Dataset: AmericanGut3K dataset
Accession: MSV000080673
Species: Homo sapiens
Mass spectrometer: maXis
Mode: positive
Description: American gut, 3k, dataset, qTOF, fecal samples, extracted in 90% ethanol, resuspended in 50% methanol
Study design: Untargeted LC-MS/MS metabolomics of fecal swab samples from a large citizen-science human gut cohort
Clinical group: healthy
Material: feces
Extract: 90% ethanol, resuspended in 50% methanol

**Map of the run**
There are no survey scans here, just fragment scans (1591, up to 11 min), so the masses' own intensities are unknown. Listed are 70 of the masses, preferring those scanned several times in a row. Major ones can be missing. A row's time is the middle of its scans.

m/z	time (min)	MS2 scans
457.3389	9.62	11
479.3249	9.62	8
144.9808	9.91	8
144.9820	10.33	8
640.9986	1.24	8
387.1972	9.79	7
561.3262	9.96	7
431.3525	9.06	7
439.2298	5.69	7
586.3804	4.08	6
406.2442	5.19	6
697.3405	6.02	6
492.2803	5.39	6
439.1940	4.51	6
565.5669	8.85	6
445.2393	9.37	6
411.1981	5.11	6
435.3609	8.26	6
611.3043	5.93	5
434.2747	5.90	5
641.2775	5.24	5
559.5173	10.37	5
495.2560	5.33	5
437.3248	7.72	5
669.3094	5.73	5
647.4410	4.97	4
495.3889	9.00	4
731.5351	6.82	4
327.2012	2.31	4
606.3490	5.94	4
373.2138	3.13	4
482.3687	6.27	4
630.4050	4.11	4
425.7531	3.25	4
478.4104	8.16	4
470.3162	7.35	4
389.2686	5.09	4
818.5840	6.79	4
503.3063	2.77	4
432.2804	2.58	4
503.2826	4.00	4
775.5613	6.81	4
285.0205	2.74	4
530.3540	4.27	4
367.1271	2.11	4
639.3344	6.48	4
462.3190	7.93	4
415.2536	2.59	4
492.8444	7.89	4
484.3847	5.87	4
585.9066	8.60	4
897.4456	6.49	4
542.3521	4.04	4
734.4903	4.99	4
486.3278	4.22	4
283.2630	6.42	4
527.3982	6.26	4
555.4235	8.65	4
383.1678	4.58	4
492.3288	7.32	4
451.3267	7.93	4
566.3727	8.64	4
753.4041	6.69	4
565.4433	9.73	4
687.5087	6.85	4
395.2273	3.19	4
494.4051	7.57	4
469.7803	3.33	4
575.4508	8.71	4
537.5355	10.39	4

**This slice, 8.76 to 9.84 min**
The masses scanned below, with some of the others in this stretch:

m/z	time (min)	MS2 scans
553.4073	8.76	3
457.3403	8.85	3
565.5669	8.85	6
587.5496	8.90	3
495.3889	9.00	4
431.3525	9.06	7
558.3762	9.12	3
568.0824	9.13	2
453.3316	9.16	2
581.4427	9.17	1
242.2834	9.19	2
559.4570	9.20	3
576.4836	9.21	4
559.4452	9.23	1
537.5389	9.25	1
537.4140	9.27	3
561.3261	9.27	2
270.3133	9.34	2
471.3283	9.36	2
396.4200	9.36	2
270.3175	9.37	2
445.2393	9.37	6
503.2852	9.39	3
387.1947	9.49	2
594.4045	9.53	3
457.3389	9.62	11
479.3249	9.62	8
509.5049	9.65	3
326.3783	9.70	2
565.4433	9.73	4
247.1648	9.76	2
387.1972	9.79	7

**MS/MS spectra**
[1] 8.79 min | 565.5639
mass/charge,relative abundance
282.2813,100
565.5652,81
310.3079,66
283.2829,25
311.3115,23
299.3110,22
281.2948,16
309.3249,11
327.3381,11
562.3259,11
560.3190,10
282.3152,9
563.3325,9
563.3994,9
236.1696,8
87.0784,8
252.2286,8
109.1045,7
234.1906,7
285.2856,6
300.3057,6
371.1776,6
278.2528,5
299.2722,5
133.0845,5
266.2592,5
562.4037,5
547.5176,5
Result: The ion is C36H73N2O2+. This scan alone may not settle the call.

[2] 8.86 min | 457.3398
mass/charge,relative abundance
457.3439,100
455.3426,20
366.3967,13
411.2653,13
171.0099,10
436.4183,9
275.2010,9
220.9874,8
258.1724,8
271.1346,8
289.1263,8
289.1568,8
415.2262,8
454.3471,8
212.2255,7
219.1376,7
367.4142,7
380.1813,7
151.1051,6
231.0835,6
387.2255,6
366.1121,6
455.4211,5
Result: Best ion formula, uncertain: C28H45N2O3+. This scan alone may not settle the call.

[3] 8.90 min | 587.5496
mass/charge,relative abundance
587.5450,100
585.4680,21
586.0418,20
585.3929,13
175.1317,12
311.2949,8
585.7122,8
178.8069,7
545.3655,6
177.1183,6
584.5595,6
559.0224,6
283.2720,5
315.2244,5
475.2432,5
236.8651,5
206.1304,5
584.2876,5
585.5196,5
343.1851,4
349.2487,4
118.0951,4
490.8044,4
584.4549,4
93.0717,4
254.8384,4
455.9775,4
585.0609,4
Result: Best ion formula, uncertain: C36H72N2NaO2+. Another ion of the same compound would help confirm this.

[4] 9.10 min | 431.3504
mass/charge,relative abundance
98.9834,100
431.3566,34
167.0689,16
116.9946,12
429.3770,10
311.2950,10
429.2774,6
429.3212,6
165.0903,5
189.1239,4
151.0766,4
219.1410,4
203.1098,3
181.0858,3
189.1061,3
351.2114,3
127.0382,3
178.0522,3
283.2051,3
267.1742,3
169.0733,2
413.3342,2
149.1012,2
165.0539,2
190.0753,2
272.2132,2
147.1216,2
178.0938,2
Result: Best ion formula, uncertain: C28H47O3+. This scan alone may not settle the call. Some main peaks are unassigned, so the spectrum may be mixed.

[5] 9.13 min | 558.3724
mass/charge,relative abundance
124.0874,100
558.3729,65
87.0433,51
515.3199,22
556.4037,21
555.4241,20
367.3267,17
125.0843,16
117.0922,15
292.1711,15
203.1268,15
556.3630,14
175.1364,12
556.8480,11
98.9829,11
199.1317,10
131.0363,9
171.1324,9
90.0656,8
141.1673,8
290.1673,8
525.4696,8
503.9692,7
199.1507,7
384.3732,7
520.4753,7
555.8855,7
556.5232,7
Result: By mass alone: 87.0433 C4H7O2+. Formula: undetermined. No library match.

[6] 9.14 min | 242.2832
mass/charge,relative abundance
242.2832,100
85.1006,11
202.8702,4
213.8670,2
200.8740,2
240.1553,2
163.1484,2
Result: The ion is C16H36N+.

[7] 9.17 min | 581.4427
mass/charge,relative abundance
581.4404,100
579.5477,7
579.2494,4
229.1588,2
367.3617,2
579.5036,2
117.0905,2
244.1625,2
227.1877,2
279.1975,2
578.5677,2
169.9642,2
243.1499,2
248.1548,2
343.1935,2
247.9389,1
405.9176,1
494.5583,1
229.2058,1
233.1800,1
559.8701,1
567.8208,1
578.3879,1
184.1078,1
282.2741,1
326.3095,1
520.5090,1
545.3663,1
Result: Formula: undetermined. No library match.

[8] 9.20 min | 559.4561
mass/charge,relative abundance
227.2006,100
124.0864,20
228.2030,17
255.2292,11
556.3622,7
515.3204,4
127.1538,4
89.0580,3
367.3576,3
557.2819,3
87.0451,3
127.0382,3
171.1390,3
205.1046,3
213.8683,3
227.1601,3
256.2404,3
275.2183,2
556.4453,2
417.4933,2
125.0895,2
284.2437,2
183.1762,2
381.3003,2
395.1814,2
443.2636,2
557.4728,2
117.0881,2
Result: The ion is C32H63O7+. This scan alone may not settle the call. Confidence 0.91.
Structure candidates for C32H62O7 [M+H]+, most likely first:
CCCCCCCCCCCC(=O)OCCOCCOCCOCCOC(=O)CCCCCCCCCCC: 16%
not listed: 84%
Peak assignments:
227.2006: C14H27O2+

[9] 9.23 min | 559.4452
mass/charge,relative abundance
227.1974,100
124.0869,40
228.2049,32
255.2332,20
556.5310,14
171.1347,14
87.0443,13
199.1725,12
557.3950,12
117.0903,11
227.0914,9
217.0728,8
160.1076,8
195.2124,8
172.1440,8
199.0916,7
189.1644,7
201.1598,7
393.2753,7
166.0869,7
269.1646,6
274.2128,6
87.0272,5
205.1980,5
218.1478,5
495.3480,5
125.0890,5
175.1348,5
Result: By mass alone: 166.0869 C9H12NO2+, 87.0443 C4H7O2+. Formula: undetermined. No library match.

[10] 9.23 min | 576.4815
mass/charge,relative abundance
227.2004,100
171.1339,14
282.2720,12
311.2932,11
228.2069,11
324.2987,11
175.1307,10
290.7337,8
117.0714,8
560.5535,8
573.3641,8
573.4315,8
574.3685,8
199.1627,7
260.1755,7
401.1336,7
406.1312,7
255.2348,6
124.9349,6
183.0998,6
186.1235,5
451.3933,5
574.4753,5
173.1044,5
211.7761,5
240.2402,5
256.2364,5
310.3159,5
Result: Best ion formula, uncertain: C32H66NO7+. This scan alone may not settle the call. Confidence 0.77.
Peak assignments:
227.2004: C14H27O2+
311.2932: C20H39O2+

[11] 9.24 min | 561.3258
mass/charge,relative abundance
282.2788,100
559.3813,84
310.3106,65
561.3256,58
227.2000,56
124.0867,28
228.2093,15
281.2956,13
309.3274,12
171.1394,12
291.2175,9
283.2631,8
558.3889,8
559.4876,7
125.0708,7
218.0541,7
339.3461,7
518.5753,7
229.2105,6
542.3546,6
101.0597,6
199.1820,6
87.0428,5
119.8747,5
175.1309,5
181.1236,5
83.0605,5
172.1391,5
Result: By mass alone: 87.0428 C4H7O2+, 83.0605 C4H7N2+. Formula: undetermined. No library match.

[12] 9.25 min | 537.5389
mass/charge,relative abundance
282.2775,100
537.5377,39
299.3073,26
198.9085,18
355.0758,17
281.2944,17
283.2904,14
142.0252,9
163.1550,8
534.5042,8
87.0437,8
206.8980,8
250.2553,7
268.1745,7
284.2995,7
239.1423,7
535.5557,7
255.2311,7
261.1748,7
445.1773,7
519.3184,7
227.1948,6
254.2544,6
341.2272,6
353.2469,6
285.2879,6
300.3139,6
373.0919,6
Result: Best ion formula, uncertain: C34H69N2O2+. This scan alone may not settle the call. Confidence 0.78.
Structure candidates for C34H68N2O2 [M+H]+, most likely first:
N-[2-(hexadecanoylamino)ethyl]hexadecanamide, CCCCCCCCCCCCCCCC(=O)NCCNC(=O)CCCCCCCCCCCCCCC: 21%
2-hexyl-N-[2-(2-hexyldecanoylamino)ethyl]decanamide, CCCCCCCCC(CCCCCC)C(=O)NCCNC(=O)C(CCCCCC)CCCCCCCC: 4%
not listed: 75%
Peak assignments:
87.0437: C4H7O2+
255.2311: C16H31O2+
281.2944: C18H37N2+
282.2775: C18H36NO+
285.2879: C17H37N2O+
537.5377: C34H69N2O2+ precursor

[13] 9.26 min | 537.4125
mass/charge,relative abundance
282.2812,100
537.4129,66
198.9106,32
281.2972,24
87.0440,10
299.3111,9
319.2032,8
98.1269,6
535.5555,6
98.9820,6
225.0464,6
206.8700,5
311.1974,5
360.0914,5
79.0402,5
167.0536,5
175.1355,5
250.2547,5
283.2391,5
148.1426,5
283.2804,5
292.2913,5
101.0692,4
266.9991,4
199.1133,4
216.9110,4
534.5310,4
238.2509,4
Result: Best ion formula, uncertain: C30H58NaO6+. Another ion of the same compound would help confirm this. Some main peaks are unassigned, so the spectrum may be mixed.

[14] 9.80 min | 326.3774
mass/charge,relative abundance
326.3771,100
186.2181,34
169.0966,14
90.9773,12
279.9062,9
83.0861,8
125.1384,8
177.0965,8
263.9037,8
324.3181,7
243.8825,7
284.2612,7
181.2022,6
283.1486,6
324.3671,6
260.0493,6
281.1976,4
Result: Best ion formula, uncertain: C22H48N+.

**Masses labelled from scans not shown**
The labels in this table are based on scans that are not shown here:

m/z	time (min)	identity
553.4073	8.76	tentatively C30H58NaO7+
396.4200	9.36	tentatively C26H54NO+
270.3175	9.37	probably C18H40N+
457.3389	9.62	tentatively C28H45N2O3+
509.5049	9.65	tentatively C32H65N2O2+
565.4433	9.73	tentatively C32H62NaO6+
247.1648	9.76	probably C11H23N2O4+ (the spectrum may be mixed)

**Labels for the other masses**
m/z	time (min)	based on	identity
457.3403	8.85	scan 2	tentatively C28H45N2O3+
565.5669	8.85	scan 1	probably C36H73N2O2+
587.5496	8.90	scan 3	tentatively C36H72N2NaO2+
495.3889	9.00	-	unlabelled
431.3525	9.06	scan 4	tentatively C28H47O3+ (the spectrum may be mixed)
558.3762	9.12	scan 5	unlabelled
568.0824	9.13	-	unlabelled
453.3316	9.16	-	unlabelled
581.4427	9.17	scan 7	unlabelled
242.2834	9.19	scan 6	probably C16H36N+
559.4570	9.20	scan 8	probably C32H63O7+
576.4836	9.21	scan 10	tentatively C32H66NO7+
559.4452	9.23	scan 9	unlabelled
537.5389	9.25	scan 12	tentatively C34H69N2O2+
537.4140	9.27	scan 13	tentatively C30H58NaO6+ (the spectrum may be mixed)
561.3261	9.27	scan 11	unlabelled
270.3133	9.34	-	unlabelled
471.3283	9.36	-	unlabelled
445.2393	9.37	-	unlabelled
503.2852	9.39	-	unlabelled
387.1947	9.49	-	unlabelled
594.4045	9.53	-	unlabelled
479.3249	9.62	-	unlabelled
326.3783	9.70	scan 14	tentatively C22H48N+
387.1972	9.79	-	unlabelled